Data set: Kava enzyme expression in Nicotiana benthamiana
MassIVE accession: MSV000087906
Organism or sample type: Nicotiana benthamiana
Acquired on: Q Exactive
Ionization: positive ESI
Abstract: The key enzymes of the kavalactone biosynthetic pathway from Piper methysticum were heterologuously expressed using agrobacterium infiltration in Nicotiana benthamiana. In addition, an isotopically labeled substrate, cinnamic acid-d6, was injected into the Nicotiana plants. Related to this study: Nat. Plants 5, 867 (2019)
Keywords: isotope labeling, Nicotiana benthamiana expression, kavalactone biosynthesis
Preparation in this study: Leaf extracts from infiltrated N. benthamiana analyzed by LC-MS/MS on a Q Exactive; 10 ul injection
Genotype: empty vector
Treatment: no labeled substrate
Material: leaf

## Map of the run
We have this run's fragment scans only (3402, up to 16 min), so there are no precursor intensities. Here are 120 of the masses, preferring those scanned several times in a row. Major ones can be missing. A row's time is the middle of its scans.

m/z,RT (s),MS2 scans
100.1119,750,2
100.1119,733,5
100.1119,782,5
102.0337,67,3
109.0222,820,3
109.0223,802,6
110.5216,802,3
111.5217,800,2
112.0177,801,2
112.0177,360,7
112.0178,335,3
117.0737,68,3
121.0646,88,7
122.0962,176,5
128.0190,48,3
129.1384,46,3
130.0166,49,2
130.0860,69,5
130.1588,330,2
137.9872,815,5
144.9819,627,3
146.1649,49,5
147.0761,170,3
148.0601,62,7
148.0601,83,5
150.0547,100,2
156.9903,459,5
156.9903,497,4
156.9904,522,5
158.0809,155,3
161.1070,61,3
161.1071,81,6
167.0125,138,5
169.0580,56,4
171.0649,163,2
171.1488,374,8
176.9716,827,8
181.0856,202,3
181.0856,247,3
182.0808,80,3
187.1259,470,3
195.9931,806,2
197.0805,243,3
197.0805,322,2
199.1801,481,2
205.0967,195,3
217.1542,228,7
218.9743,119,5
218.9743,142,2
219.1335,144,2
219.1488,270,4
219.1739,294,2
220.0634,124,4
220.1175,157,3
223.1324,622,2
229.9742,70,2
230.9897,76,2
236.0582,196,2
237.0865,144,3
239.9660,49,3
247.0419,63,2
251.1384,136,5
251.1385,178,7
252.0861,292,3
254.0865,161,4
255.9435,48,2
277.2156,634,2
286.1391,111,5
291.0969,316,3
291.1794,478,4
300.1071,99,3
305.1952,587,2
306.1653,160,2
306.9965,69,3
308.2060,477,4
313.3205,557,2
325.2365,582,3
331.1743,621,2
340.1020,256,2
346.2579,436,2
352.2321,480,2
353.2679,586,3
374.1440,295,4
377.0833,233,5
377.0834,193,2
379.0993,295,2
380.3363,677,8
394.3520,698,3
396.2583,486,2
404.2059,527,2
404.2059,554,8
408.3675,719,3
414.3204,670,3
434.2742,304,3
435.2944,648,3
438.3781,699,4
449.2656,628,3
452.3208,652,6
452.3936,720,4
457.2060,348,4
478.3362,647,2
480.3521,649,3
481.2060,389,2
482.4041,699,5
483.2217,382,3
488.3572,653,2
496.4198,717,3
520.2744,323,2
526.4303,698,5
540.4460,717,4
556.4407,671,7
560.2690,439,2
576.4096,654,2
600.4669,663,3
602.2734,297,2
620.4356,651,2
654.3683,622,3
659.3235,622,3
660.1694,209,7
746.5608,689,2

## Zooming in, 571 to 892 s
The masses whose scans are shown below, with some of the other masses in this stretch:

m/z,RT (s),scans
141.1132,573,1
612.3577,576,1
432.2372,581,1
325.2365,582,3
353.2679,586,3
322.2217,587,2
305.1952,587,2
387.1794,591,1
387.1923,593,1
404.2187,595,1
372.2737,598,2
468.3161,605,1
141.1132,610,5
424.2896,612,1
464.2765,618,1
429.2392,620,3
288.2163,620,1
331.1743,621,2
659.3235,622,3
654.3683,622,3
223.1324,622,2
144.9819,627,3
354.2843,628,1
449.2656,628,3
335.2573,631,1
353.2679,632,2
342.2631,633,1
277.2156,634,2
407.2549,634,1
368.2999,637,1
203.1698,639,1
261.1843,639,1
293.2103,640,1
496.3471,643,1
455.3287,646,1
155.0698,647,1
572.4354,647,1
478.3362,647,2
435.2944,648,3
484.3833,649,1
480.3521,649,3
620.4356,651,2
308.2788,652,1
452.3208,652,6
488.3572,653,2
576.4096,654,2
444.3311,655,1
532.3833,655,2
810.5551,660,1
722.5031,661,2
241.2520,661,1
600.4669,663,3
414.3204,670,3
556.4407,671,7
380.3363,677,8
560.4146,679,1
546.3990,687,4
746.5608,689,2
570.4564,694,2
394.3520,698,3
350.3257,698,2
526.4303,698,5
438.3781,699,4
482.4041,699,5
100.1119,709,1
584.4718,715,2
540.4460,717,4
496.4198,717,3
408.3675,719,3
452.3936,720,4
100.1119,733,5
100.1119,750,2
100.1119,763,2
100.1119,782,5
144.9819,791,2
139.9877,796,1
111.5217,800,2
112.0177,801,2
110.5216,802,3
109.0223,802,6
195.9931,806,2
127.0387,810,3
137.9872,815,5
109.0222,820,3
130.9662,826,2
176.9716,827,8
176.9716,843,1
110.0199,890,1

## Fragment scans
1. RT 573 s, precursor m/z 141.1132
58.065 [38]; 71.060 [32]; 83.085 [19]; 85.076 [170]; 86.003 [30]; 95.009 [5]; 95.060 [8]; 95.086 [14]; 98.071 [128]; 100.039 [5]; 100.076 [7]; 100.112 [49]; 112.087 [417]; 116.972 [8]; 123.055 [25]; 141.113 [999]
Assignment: Likely formula C6H12N4 ([M+H]+, ion C6H13N4+). (p = 0.99). Likely class: Diazinanes.
Peak formulas, by exact mass: 58.065 C3H8N+ (loss of C3H5N3); 71.060 C3H7N2+ (loss of C3H6N2); 85.076 C4H9N2+ (loss of C2H4N2); 98.071 C4H8N3+ (loss of C2H5N); 112.087 C5H10N3+ (loss of CH3N); 141.113 C6H13N4+ precursor

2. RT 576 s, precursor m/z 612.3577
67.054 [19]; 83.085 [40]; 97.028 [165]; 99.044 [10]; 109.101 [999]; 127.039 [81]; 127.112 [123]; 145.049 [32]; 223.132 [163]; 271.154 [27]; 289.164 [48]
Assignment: Likely formula C28H50O13 ([M+NH4]+, ion C28H54NO13+). (p = 0.99). Likely class: Saccharolipids.
Peak formulas, by exact mass: 83.085 C6H11+; 97.028 C5H5O2+; 109.101 C8H13+; 127.039 C6H7O3+; 127.112 C8H15O+; 223.132 C13H19O3+; 289.164 C14H25O6+
Possible structures for C28H50O13 [M+NH4]+ (probability): 7% CCCCCCCC(=O)OCC1OC(OC2(COC(=O)CCCCCCC)OC(CO)C(O)C2O)C(O)C(O)C1O; 7% CCCCCCCC(=O)OCC1OC(OC2(CO)OC(COC(=O)CCCCCCC)C(O)C2O)C(O)C(O)C1O; 5% CC(C)CCCCC(=O)OCC1OC(OC2(COC(=O)CCCCC(C)C)OC(CO)C(O)C2O)C(O)C(O)C1O (in silico); 5% CCCCCCCC(=O)OCC1OC(OC2(CO)OC(CO)C(O)C2OC(=O)CCCCCCC)C(O)C(O)C1O; 4% CC(C)CCCCC(=O)OCC1OC(OC2(CO)OC(COC(=O)CCCCC(C)C)C(O)C2O)C(O)C(O)C1O (in silico); 72% not listed

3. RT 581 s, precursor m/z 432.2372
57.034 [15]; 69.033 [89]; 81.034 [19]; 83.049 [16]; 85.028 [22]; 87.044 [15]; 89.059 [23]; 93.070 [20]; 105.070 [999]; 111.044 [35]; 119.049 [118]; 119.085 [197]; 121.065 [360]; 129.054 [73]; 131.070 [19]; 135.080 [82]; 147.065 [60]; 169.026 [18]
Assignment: Likely formula C24H30O6 ([M+NH4]+, ion C24H34NO6+). (p = 0.95).
Peak formulas, by exact mass: 69.033 C4H5O+; 105.070 C8H9+; 119.049 C8H7O+; 119.085 C9H11+; 121.065 C8H9O+; 129.054 C6H9O3+; 135.080 C9H11O+; 147.065 C6H11O4+

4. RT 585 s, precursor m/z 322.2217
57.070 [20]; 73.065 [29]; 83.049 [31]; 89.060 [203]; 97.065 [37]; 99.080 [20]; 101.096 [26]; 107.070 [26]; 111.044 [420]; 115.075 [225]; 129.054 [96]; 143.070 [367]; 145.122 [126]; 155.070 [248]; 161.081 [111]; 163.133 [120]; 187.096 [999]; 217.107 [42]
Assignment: The ion is C15H32NO6+. (p = 1.00).
Peak formulas, by exact mass: 89.060 C4H9O2+; 111.044 C6H7O2+; 115.075 C6H11O2+; 129.054 C6H9O3+; 143.070 C7H11O3+; 145.122 C8H17O2+ (loss of C7H15NO4); 155.070 C8H11O3+; 161.081 C7H13O4+ (loss of C8H19NO2); 163.133 C8H19O3+ (loss of C7H13NO3)

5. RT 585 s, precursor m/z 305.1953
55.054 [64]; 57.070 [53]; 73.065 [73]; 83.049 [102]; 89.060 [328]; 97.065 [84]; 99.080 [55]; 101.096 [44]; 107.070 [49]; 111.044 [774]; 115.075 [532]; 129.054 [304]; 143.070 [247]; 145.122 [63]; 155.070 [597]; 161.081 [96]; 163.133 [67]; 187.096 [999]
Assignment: Likely formula C15H28O6 ([M+H]+, ion C15H29O6+). (p = 1.00). Likely class: Fatty Acyls.
Peak formulas, by exact mass: 55.054 C4H7+; 57.070 C4H9+; 73.065 C4H9O+; 83.049 C5H7O+; 89.060 C4H9O2+; 97.065 C6H9O+; 99.080 C6H11O+; 101.096 C6H13O+; 107.070 C4H11O3+ (loss of C11H18O3); 111.044 C6H7O2+; 115.075 C6H11O2+ (loss of C9H18O4); 129.054 C6H9O3+ (loss of C9H20O3); 143.070 C7H11O3+ (loss of C8H18O3); 145.122 C8H17O2+ (loss of C7H12O4); 155.070 C8H11O3+; 161.081 C7H13O4+ (loss of C8H16O2); 163.133 C8H19O3+ (loss of C7H10O3); 187.096 C9H15O4+ (loss of C6H14O2)

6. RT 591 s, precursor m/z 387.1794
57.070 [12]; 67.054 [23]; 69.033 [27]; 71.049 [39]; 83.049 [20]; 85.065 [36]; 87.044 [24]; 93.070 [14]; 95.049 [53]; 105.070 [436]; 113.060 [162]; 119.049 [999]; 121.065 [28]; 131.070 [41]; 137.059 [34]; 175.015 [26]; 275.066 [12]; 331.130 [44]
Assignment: Best ion formula, uncertain: C22H27O6+. (p = 0.84).
Peak formulas, by exact mass: 95.049 C6H7O+; 105.070 C8H9+; 113.060 C6H9O2+; 119.049 C8H7O+; 131.070 C6H11O3+

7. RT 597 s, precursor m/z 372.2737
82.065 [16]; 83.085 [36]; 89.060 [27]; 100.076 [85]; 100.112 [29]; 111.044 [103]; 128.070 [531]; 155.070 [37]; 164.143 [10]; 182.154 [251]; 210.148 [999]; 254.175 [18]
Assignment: The ion is C20H38NO5+. (p = 0.99).
Peak formulas, by exact mass: 100.076 C5H10NO+; 111.044 C6H7O2+; 128.070 C6H10NO2+; 182.154 C11H20NO+ (loss of C9H18O4); 210.148 C12H20NO2+ (loss of C8H18O3)

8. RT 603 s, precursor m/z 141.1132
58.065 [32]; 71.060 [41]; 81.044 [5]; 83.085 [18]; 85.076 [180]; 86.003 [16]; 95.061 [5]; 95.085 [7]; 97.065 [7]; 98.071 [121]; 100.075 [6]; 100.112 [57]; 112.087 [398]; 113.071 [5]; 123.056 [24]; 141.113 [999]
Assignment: Likely formula C6H12N4 ([M+H]+, ion C6H13N4+). (p = 0.98). Likely class: Diazinanes.
Peak formulas, by exact mass: 58.065 C3H8N+ (loss of C3H5N3); 71.060 C3H7N2+ (loss of C3H6N2); 85.076 C4H9N2+ (loss of C2H4N2); 98.071 C4H8N3+ (loss of C2H5N); 112.087 C5H10N3+ (loss of CH3N); 141.113 C6H13N4+ precursor

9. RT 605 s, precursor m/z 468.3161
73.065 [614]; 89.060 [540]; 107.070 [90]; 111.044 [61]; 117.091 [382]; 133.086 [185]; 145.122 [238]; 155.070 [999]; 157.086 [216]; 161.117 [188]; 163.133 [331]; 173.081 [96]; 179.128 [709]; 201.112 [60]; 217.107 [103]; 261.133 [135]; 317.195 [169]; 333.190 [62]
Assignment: Likely formula C22H42O9 ([M+NH4]+, ion C22H46NO9+). (p = 0.98).
Peak formulas, by exact mass: 73.065 C4H9O+; 89.060 C4H9O2+; 107.070 C4H11O3+; 111.044 C6H7O2+; 117.091 C6H13O2+; 133.086 C6H13O3+; 145.122 C8H17O2+; 155.070 C8H11O3+; 157.086 C8H13O3+; 161.117 C8H17O3+; 163.133 C8H19O3+; 173.081 C8H13O4+; 179.128 C8H19O4+; 201.112 C10H17O4+; 217.107 C10H17O5+
Possible structures for C22H42O9 [M+NH4]+ (probability): 12% CCCCOCCOCCOC(=O)CCCCC(=O)OCCOCCOCCOCC (in silico); 3% CCCCOCCOCCOC(=O)CCCCC(=O)OCCOCCOCCCCO (in silico); 85% not listed

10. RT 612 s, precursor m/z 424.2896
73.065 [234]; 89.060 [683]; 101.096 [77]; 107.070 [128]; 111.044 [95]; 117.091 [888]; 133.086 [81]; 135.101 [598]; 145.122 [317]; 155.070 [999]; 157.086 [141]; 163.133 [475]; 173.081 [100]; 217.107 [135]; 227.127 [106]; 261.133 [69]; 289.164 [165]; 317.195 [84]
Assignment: Tentatively CCCCOCCOCCOC(=O)CCCCC(=O)OCCOCCOCC (C20H38O8, [M+NH4]+). (p = 0.65).
Peak formulas, by exact mass: 73.065 C4H9O+; 89.060 C4H9O2+; 101.096 C6H13O+; 107.070 C4H11O3+; 111.044 C6H7O2+; 117.091 C6H13O2+; 133.086 C6H13O3+; 135.101 C6H15O3+; 145.122 C8H17O2+; 155.070 C8H11O3+; 157.086 C8H13O3+; 163.133 C8H19O3+; 173.081 C8H13O4+; 217.107 C10H17O5+; 227.127 C12H19O4+
Possible structures for C20H38O8 [M+NH4]+ (probability): 65% CCCCOCCOCCOC(=O)CCCCC(=O)OCCOCCOCC; 35% not listed

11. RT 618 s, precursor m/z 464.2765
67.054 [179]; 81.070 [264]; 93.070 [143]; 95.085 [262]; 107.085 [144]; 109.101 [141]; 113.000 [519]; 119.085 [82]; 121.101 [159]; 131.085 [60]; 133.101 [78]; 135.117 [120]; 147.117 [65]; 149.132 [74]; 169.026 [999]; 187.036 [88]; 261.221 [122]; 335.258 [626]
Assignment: Likely formula C22H39O7P ([M+NH4]+, ion C22H43NO7P+). (p = 0.97). Likely class: Glycerophospholipids.
Peak formulas, by exact mass: 67.054 C5H7+; 81.070 C6H9+; 93.070 C7H9+; 95.085 C7H11+; 107.085 C8H11+; 109.101 C8H13+; 113.000 CH6O4P+; 119.085 C9H11+; 121.101 C9H13+; 131.085 C10H11+; 133.101 C10H13+; 135.117 C10H15+; 147.117 C11H15+; 149.132 C11H17+; 169.026 C4H10O5P+; 187.036 C4H12O6P+; 261.221 C18H29O+; 335.258 C21H35O3+
Possible structures for C22H39O7P [M+NH4]+ (probability): 16% CCC=CCC=CCC=CCCCCCCCC(=O)OCC(O)COP(=O)(O)OC (in silico); 3% CCC=CCC=CCC=CCCCCCCCC(=O)OC(CO)COP(=O)(O)OC (in silico); 81% not listed

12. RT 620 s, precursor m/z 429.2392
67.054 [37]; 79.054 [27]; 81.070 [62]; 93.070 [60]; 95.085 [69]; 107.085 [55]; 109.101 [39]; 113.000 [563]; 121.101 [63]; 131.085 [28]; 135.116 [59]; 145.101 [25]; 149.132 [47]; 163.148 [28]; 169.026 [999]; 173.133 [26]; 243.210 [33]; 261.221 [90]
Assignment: The ion is C22H38O6P+. This ion alone may not settle the call. (p = 0.91).
Peak formulas, by exact mass: 81.070 C6H9+; 93.070 C7H9+; 95.085 C7H11+; 107.085 C8H11+; 113.000 CH6O4P+; 121.101 C9H13+; 135.116 C10H15+; 149.132 C11H17+; 169.026 C4H10O5P+; 261.221 C18H29O+ (loss of C4H9O5P)

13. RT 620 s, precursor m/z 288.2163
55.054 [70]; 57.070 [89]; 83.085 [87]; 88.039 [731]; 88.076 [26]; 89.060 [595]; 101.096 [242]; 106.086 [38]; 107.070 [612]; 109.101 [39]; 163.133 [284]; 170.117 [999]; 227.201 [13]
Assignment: The ion is C15H30NO4+. (p = 0.99).
Peak formulas, by exact mass: 55.054 C4H7+; 57.070 C4H9+; 83.085 C6H11+; 88.039 C3H6NO2+; 101.096 C6H13O+ (loss of C9H17NO3); 107.070 C4H11O3+ (loss of C11H19NO); 163.133 C8H19O3+ (loss of C7H11NO); 170.117 C9H16NO2+ (loss of C6H14O2)

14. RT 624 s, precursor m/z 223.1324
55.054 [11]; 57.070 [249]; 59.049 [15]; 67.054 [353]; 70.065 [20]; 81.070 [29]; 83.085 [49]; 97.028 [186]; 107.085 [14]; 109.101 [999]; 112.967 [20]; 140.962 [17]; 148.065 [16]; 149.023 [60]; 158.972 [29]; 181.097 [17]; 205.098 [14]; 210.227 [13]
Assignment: Likely formula C13H18O3 ([M+H]+, ion C13H19O3+). (p = 0.74).
Peak formulas, by exact mass: 57.070 C4H9+ (loss of C9H10O3); 67.054 C5H7+ (loss of C8H12O3); 83.085 C6H11+ (loss of C7H8O3); 97.028 C5H5O2+ (loss of C8H14O); 109.101 C8H13+ (loss of C5H6O3)

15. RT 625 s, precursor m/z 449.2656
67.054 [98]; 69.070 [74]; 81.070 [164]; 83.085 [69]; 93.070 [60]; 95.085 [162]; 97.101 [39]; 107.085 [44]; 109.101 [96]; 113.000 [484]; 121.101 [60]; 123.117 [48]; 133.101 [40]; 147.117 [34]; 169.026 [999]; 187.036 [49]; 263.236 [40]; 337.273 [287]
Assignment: Likely formula C22H41O7P ([M+H]+, ion C22H42O7P+). (p = 0.95). Likely class: Glycerophospholipids.
Peak formulas, by exact mass: 67.054 C5H7+; 69.070 C5H9+; 81.070 C6H9+; 83.085 C6H11+; 93.070 C7H9+; 95.085 C7H11+; 107.085 C8H11+; 109.101 C8H13+; 113.000 CH6O4P+; 121.101 C9H13+; 123.117 C9H15+; 169.026 C4H10O5P+; 187.036 C4H12O6P+; 263.236 C18H31O+ (loss of C4H11O6P); 337.273 C21H37O3+ (loss of CH5O4P)
Possible structures for C22H41O7P [M+H]+ (probability): 44% CCCCCC=CCC=CCCCCCCCC(=O)OCC(O)COP(=O)(O)OC; 5% CCCCCC=CCC=CCCCCCCCC(=O)OC(CO)COP(=O)(O)OC (in silico); 51% not listed

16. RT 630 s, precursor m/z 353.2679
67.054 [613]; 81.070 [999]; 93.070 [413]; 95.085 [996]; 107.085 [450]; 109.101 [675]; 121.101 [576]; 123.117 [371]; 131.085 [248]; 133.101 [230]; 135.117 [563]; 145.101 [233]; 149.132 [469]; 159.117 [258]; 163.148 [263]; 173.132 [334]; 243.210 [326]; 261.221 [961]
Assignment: Lipid MG 18:3 (C21H36O4, [M+H]+); chains and positions are not fixed. (p = 0.93).
Peak formulas, by exact mass: 67.054 C5H7+; 81.070 C6H9+; 93.070 C7H9+; 95.085 C7H11+; 107.085 C8H11+; 109.101 C8H13+; 121.101 C9H13+; 123.117 C9H15+; 131.085 C10H11+; 133.101 C10H13+; 135.117 C10H15+; 145.101 C11H13+; 149.132 C11H17+; 159.117 C12H15+; 163.148 C12H19+ (loss of C9H18O4); 173.132 C13H17+; 243.210 C18H27+; 261.221 C18H29O+ (loss of C3H8O3)

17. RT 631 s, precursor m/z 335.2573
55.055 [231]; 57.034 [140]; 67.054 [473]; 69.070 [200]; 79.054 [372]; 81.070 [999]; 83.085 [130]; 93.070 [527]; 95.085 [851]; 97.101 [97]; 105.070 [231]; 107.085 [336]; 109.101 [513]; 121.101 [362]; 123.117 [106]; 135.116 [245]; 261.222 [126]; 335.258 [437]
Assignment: Elutes with scan 16, and together they fit one molecule, C21H36O4, as [M+H]+ there and [M+H-H2O]+ here. Tentatively the lipid MG 18:3 (C21H36O4, [M+H-H2O]+). (p = 0.59).
Peak formulas, by exact mass: 55.055 C4H7+; 57.034 C3H5O+; 67.054 C5H7+; 69.070 C5H9+; 79.054 C6H7+; 81.070 C6H9+; 83.085 C6H11+; 93.070 C7H9+; 95.085 C7H11+; 97.101 C7H13+; 105.070 C8H9+; 107.085 C8H11+; 109.101 C8H13+; 121.101 C9H13+; 123.117 C9H15+; 135.116 C10H15+; 261.222 C18H29O+ (loss of C3H6O2); 335.258 C21H35O3+ precursor

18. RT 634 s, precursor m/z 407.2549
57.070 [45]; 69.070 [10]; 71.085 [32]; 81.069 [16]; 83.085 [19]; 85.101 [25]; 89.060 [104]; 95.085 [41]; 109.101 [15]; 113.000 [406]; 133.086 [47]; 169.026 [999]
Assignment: Likely formula C20H39O6P ([M+H]+, ion C20H40O6P+). (p = 0.81).
Peak formulas, by exact mass: 57.070 C4H9+; 89.060 C4H9O2+; 95.085 C7H11+; 113.000 CH6O4P+; 133.086 C6H13O3+; 169.026 C4H10O5P+
Possible structures (probability): 16% CCCCCCCCCCCCCCCC(=O)OCC1COP(=O)(OC)O1 as [M+H]+ (in silico); 9% CCCCCCCCCCCCCCCC(=O)OCC(O)COP(=O)(O)OC as [M+H-H2O]+; 75% not listed

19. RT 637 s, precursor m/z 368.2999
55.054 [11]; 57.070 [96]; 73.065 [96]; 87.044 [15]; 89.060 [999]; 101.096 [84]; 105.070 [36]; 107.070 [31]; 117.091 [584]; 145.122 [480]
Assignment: Tentatively CCCCOCCOCCOCCOCCOCCOCCCC (C18H38O6, [M+NH4]+). (p = 0.65). Likely class: Organooxygen compounds.
Peak formulas, by exact mass: 57.070 C4H9+; 73.065 C4H9O+; 89.060 C4H9O2+; 101.096 C6H13O+; 117.091 C6H13O2+; 145.122 C8H17O2+
Possible structures for C18H38O6 [M+NH4]+ (probability): 65% CCCCOCCOCCOCCOCCOCCOCCCC; 35% not listed

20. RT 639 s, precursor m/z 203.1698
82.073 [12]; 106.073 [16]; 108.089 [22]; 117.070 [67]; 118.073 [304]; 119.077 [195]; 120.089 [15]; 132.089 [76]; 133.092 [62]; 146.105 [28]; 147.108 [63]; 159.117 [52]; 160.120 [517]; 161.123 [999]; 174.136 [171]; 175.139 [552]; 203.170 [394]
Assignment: Neutral losses: C2H4 to 175.139, C3H6 to 161.123.

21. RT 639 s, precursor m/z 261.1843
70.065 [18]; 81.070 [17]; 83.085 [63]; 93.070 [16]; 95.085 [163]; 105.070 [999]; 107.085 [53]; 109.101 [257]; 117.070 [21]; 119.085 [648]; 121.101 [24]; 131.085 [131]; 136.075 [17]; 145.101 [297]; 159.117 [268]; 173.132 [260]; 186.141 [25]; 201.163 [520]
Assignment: The ion is C17H25O2+. (p = 1.00). Likely class: Prenol lipids.
Peak formulas, by exact mass: 83.085 C6H11+ (loss of C11H14O2); 95.085 C7H11+ (loss of C10H14O2); 105.070 C8H9+ (loss of C9H16O2); 107.085 C8H11+ (loss of C9H14O2); 109.101 C8H13+ (loss of C9H12O2); 119.085 C9H11+ (loss of C8H14O2); 131.085 C10H11+ (loss of C7H14O2); 145.101 C11H13+ (loss of C6H12O2); 159.117 C12H15+ (loss of C5H10O2); 173.132 C13H17+ (loss of C4H8O2); 201.163 C15H21+ (loss of C2H4O2)

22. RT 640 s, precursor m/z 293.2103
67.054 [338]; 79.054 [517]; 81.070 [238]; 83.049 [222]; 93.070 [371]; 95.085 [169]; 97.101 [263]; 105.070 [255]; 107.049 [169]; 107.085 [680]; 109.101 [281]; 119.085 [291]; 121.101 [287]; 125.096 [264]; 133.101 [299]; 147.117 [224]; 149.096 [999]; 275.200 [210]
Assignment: The ion is C18H29O3+. May be an in-source fragment. (p = 1.00).
Peak formulas, by exact mass: 67.054 C5H7+; 79.054 C6H7+; 81.070 C6H9+; 83.049 C5H7O+; 93.070 C7H9+; 95.085 C7H11+ (loss of C11H18O3); 97.101 C7H13+ (loss of C11H16O3); 105.070 C8H9+ (loss of C10H20O3); 107.049 C7H7O+ (loss of C11H22O2); 107.085 C8H11+ (loss of C10H18O3); 109.101 C8H13+ (loss of C10H16O3); 119.085 C9H11+ (loss of C9H18O3); 121.101 C9H13+ (loss of C9H16O3); 125.096 C8H13O+ (loss of C10H16O2); 133.101 C10H13+ (loss of C8H16O3); 147.117 C11H15+ (loss of C7H14O3); 149.096 C10H13O+ (loss of C8H16O2); 275.200 C18H27O2+ (loss of H2O)

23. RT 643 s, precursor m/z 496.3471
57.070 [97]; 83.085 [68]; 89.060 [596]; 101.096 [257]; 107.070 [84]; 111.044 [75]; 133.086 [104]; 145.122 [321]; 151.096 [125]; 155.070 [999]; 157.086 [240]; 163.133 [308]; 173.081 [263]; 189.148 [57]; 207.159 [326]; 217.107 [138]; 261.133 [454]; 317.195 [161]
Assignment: Likely formula C24H46O9 ([M+NH4]+, ion C24H50NO9+). (p = 1.00).
Peak formulas, by exact mass: 57.070 C4H9+; 83.085 C6H11+; 89.060 C4H9O2+; 101.096 C6H13O+; 107.070 C4H11O3+; 111.044 C6H7O2+; 133.086 C6H13O3+; 145.122 C8H17O2+; 151.096 C6H15O4+; 155.070 C8H11O3+; 157.086 C8H13O3+; 163.133 C8H19O3+; 173.081 C8H13O4+; 189.148 C10H21O3+; 207.159 C10H23O4+; 217.107 C10H17O5+; 261.133 C12H21O6+
Possible structures for C24H46O9 [M+NH4]+ (probability): 22% CCCCOCCOCCOCCOC(=O)CCCCC(=O)OCCOCCOCCCC (in silico); 78% not listed

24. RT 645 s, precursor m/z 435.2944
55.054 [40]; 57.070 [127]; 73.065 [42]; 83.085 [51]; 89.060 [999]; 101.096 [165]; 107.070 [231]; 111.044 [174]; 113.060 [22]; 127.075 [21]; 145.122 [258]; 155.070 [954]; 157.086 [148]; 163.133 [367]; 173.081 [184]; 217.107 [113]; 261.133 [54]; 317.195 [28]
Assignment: [M+H]+ of Bis[2-(2-butoxyethoxy)ethyl] hexandioate (C22H42O8); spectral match. CCCCOCCOCCOC(=O)CCCCC(=O)OCCOCCOCCCC Isomers are not excluded.
Peak formulas, by exact mass: 55.054 C4H7+; 57.070 C4H9+; 73.065 C4H9O+; 83.085 C6H11+; 89.060 C4H9O2+; 101.096 C6H13O+; 107.070 C4H11O3+; 111.044 C6H7O2+; 113.060 C6H9O2+; 127.075 C7H11O2+; 145.122 C8H17O2+; 155.070 C8H11O3+; 157.086 C8H13O3+; 163.133 C8H19O3+; 173.081 C8H13O4+; 217.107 C10H17O5+; 261.133 C12H21O6+ (loss of C10H22O2); 317.195 C16H29O6+ (loss of C6H14O2)

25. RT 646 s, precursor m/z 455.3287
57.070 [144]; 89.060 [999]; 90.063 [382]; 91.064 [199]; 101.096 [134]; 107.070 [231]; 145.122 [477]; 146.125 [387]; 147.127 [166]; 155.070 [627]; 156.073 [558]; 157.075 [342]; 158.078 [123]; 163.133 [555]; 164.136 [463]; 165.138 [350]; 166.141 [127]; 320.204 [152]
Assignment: Small ions: 163.133 C8H19O3+, 155.070 C8H11O3+, 145.122 C8H17O2+, 107.070 C4H11O3+, 101.096 C6H13O+, 89.060 C4H9O2+, 57.070 C4H9+. Possible markers: 89.060 (polyethylene glycol unit).

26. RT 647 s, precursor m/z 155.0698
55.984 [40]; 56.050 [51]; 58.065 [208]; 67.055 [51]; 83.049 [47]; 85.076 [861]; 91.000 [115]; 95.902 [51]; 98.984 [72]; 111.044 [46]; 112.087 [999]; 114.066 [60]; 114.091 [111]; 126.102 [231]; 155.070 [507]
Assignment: Best ion formula, uncertain: C8H11O3+. The call may need more than this one scan.

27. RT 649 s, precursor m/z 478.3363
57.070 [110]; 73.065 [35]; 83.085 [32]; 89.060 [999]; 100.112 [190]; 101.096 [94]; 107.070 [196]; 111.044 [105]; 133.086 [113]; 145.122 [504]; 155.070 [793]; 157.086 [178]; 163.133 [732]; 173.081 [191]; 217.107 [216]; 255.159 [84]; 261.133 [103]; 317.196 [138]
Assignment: Likely formula C24H44O8 ([M+NH4]+, ion C24H48NO8+). (p = 0.87).
Peak formulas, by exact mass: 57.070 C4H9+; 89.060 C4H9O2+; 101.096 C6H13O+; 107.070 C4H11O3+; 111.044 C6H7O2+; 133.086 C6H13O3+; 145.122 C8H17O2+; 155.070 C8H11O3+; 157.086 C8H13O3+; 163.133 C8H19O3+; 173.081 C8H13O4+; 217.107 C10H17O5+; 255.159 C14H23O4+; 261.133 C12H21O6+; 317.196 C16H29O6+ (loss of C8H19NO2)

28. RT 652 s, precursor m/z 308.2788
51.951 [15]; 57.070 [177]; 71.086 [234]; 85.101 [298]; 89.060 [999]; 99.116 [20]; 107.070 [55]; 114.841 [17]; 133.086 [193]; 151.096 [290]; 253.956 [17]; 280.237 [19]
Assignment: Likely formula C16H34O4 ([M+NH4]+, ion C16H38NO4+). (p = 0.96). Likely class: Organooxygen compounds.
Peak formulas, by exact mass: 57.070 C4H9+; 71.086 C5H11+; 85.101 C6H13+; 107.070 C4H11O3+; 151.096 C6H15O4+ (loss of C10H23N)
Possible structures for C16H34O4 [M+NH4]+ (probability): 49% 2-[2-(2-decoxyethoxy)ethoxy]ethanol, CCCCCCCCCCOCCOCCOCCO; 14% 2-[2-[2-(8-methylnonoxy)ethoxy]ethoxy]ethanol, CC(C)CCCCCCCOCCOCCOCCO; 6% 2-[2-[2-(3-methylnonoxy)ethoxy]ethoxy]ethanol, CCCCCCC(C)CCOCCOCCOCCO; 4% 2-[2-[2-(7-methylnonoxy)ethoxy]ethoxy]ethanol, CCC(C)CCCCCCOCCOCCOCCO; 27% not listed

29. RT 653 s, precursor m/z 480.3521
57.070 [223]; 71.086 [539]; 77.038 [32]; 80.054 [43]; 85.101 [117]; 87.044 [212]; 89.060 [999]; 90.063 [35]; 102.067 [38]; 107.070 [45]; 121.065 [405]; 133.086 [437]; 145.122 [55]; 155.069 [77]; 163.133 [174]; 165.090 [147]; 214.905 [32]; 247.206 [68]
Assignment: Best formula C24H46O8 as [M+NH4]+; not identified further.
Peak formulas, by exact mass: 57.070 C4H9+; 71.086 C5H11+; 85.101 C6H13+; 87.044 C4H7O2+; 89.060 C4H9O2+; 107.070 C4H11O3+; 121.065 C8H9O+; 133.086 C6H13O3+; 145.122 C8H17O2+; 155.069 C8H11O3+; 163.133 C8H19O3+; 165.090 C10H13O2+; 247.206 C17H27O+

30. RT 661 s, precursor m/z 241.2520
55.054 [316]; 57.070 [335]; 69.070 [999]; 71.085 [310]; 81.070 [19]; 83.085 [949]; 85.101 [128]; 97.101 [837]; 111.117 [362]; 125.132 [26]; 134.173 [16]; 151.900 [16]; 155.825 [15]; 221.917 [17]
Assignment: The ion is C16H33O+. (p = 1.00).
Peak formulas, by exact mass: 55.054 C4H7+ (loss of C12H26O); 57.070 C4H9+ (loss of C12H24O); 69.070 C5H9+ (loss of C11H24O); 71.085 C5H11+ (loss of C11H22O); 83.085 C6H11+ (loss of C10H22O); 85.101 C6H13+ (loss of C10H20O); 97.101 C7H13+ (loss of C9H20O); 111.117 C8H15+ (loss of C8H18O)

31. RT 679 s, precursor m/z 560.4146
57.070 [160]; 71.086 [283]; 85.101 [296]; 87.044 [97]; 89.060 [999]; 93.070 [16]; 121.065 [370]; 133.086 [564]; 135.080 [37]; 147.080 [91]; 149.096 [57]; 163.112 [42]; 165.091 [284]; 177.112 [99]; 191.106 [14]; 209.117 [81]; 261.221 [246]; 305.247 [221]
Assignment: Likely formula C30H54O8 ([M+NH4]+, ion C30H58NO8+). (p = 0.99).
Peak formulas, by exact mass: 57.070 C4H9+; 71.086 C5H11+; 85.101 C6H13+; 87.044 C4H7O2+; 121.065 C8H9O+; 147.080 C10H11O+; 149.096 C10H13O+; 163.112 C11H15O+; 165.091 C10H13O2+; 209.117 C12H17O3+; 261.221 C18H29O+; 305.247 C20H33O2+
Possible structures for C30H54O8 [M+NH4]+ (probability): 14% CCCCCCCCCCc1ccc(OCCOCCOCCOCCOCCOCCOCCO)cc1 (in silico); 4% CCCCCCCC(C)(C)c1ccc(OCCOCCOCCOCCOCCOCCOCCO)cc1 (in silico); 82% not listed

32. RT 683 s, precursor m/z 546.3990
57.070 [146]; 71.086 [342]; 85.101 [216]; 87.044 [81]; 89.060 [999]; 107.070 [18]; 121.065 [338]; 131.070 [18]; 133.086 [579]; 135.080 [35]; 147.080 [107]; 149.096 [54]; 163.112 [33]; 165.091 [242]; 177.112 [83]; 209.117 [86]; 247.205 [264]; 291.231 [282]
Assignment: Tentatively CCCCCCCCCc1ccc(OCCOCCOCCOCCOCCOCCOCCO)cc1 or a related isomer (C29H52O8, [M+NH4]+). (p = 0.52). Likely class: Benzene and substituted derivatives.
Peak formulas, by exact mass: 57.070 C4H9+; 71.086 C5H11+; 85.101 C6H13+; 87.044 C4H7O2+; 121.065 C8H9O+; 147.080 C10H11O+; 149.096 C10H13O+; 165.091 C10H13O2+; 209.117 C12H17O3+; 247.205 C17H27O+; 291.231 C19H31O2+
Possible structures for C29H52O8 [M+NH4]+ (probability): 11% CCCCCCCCCc1ccc(OCCOCCOCCOCCOCCOCCOCCO)cc1; 11% CCCCCCC(C)(C)c1ccc(OCCOCCOCCOCCOCCOCCOCCO)cc1; 78% not listed

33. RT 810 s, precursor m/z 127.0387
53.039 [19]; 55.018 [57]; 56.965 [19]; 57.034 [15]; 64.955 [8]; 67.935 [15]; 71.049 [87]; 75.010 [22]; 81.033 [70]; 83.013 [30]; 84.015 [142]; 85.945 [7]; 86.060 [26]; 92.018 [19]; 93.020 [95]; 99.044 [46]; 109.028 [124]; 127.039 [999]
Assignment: The ion is C6H7O3+. (p = 1.00).
Peak formulas, by exact mass: 53.039 C4H5+ (loss of C2H2O3); 55.018 C3H3O+ (loss of C3H4O2); 57.034 C3H5O+ (loss of C3H2O2); 71.049 C4H7O+ (loss of C2O2); 81.033 C5H5O+ (loss of CH2O2); 83.013 C4H3O2+ (loss of C2H4O); 99.044 C5H7O2+ (loss of CO); 109.028 C6H5O2+ (loss of H2O); 127.039 C6H7O3+ precursor

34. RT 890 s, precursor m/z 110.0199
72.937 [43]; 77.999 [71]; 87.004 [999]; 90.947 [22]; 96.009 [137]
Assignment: Reads as inorganic or metal-containing ion. (p = 0.92)

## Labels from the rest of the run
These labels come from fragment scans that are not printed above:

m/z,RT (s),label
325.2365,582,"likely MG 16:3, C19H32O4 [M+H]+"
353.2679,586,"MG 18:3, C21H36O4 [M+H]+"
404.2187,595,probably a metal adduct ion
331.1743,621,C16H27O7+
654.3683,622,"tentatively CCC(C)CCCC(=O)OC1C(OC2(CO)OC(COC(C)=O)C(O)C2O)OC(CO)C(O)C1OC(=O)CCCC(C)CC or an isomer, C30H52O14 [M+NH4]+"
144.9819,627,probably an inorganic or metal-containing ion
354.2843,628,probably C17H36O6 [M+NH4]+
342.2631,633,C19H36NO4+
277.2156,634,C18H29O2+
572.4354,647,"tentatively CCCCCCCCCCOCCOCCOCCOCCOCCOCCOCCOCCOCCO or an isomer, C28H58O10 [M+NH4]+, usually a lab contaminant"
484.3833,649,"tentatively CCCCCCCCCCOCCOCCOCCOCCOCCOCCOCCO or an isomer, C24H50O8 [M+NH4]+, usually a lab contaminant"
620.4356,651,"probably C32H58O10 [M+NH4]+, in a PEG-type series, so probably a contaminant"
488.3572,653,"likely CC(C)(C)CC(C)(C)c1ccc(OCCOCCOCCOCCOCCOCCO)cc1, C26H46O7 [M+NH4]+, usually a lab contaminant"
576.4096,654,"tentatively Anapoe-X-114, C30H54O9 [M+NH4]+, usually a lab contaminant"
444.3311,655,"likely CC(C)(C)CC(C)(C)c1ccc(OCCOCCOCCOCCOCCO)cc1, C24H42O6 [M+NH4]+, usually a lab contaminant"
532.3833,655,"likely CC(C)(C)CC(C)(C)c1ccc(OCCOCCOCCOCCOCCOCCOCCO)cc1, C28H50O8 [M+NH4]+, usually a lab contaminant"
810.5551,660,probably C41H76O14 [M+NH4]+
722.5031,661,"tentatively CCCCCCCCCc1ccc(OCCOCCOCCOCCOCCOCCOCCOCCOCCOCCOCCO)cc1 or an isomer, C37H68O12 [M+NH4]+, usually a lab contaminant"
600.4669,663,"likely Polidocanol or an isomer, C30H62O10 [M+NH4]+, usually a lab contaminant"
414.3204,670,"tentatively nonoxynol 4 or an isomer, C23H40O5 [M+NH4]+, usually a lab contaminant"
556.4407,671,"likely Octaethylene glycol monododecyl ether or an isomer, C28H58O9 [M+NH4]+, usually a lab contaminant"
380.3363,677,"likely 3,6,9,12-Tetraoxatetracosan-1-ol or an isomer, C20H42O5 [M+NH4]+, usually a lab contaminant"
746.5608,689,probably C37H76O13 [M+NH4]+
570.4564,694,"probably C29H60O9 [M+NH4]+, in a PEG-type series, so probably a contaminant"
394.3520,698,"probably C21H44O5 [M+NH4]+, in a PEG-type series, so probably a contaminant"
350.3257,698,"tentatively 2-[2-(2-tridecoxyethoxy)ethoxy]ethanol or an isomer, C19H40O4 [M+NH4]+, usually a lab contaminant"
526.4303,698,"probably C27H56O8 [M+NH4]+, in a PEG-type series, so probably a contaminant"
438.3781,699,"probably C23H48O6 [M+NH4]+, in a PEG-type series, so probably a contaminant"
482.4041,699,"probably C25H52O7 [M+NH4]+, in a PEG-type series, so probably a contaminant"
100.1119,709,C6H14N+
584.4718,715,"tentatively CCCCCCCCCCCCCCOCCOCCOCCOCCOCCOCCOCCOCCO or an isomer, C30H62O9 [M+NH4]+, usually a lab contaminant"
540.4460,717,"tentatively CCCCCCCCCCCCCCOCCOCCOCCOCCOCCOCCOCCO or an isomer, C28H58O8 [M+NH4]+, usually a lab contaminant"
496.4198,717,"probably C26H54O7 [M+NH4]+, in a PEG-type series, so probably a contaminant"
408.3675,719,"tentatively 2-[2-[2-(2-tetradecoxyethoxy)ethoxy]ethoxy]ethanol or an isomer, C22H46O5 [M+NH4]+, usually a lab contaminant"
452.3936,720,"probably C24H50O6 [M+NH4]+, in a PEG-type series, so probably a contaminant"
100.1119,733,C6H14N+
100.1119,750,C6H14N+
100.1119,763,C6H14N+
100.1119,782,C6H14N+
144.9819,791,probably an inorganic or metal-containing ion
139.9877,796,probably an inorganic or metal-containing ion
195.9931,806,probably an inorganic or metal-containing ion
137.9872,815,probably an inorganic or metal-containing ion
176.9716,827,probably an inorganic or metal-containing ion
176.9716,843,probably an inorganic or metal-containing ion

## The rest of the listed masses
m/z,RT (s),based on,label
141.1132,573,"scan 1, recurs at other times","probably C6H12N4 [M+H]+ (perhaps background, or a peak's tail)"
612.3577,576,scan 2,probably C28H50O13 [M+NH4]+
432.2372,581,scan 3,probably C24H30O6 [M+NH4]+
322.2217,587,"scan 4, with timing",probably [M+NH4]+ of the molecule that gives 305.1952 (C15H28O6)
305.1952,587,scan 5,probably C15H28O6 [M+H]+
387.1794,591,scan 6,tentatively C22H27O6+
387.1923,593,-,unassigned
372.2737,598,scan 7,C20H38NO5+
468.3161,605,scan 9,probably C22H42O9 [M+NH4]+
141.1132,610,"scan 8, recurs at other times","probably C6H12N4 [M+H]+ (perhaps background, or a peak's tail)"
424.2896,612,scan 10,"tentatively CCCCOCCOCCOC(=O)CCCCC(=O)OCCOCCOCC, C20H38O8 [M+NH4]+, usually a lab contaminant"
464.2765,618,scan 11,probably C22H39O7P [M+NH4]+
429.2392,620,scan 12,probably C22H38O6P+
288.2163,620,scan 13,C15H30NO4+
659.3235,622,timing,probably [M+Na]+ of the molecule that gives 654.3683 (C30H52O14)
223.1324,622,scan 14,probably C13H18O3 [M+H]+
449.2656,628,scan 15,probably C22H41O7P [M+H]+
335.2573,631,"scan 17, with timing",probably [M+H-H2O]+ of the molecule that gives 353.2679 (MG 18:3)
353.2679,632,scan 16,"MG 18:3, C21H36O4 [M+H]+"
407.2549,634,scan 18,probably C20H39O6P [M+H]+
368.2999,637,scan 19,"tentatively CCCCOCCOCCOCCOCCOCCOCCCC, C18H38O6 [M+NH4]+, usually a lab contaminant"
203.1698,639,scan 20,unassigned
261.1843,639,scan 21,C17H25O2+
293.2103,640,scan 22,C18H29O3+
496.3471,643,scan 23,probably C24H46O9 [M+NH4]+
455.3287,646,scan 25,unassigned
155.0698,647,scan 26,tentatively C8H11O3+
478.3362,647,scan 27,probably C24H44O8 [M+NH4]+
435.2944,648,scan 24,"putatively Bis[2-(2-butoxyethoxy)ethyl] hexandioate, C22H42O8 [M+H]+, usually a lab contaminant"
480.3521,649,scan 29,probably C24H46O8 [M+NH4]+
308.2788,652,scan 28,"probably C16H34O4 [M+NH4]+, in a PEG-type series, so probably a contaminant"
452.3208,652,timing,"probably [M+NH4]+ of the molecule that gives 435.2944 (putatively Bis[2-(2-butoxyethoxy)ethyl] hexandioate), usually a lab contaminant"
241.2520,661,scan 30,C16H33O+
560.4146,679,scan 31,probably C30H54O8 [M+NH4]+
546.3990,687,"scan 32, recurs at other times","tentatively CCCCCCCCCc1ccc(OCCOCCOCCOCCOCCOCCOCCO)cc1 or an isomer, C29H52O8 [M+NH4]+, usually a lab contaminant (perhaps background, or a peak's tail)"
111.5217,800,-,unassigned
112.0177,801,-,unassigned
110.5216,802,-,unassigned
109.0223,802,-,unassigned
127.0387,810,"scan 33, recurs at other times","C6H7O3+ (perhaps background, or a peak's tail)"
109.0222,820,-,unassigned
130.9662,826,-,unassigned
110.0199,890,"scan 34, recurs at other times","probably an inorganic or metal-containing ion (perhaps background, or a peak's tail)"

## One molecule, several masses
- At 587 s, 2 masses probably come from one molecule, C15H28O6: 305.1952 [M+H]+ and 322.2217 [M+NH4]+.
- At 622 s, 2 masses probably come from one molecule, tentatively CCC(C)CCCC(=O)OC1C(OC2(CO)OC(COC(C)=O)C(O)C2O)OC(CO)C(O)C1OC(=O)CCCC(C)CC or an isomer (C30H52O14): 654.3683 [M+NH4]+ and 659.3235 [M+Na]+.
- At 632 s, 2 masses probably come from one molecule, MG 18:3 (C21H36O4): 353.2679 [M+H]+ and 335.2573 [M+H-H2O]+.
- At 648 s, 2 masses probably come from one molecule, putatively Bis[2-(2-butoxyethoxy)ethyl] hexandioate (C22H42O8), usually a lab contaminant: 435.2944 [M+H]+ and 452.3208 [M+NH4]+.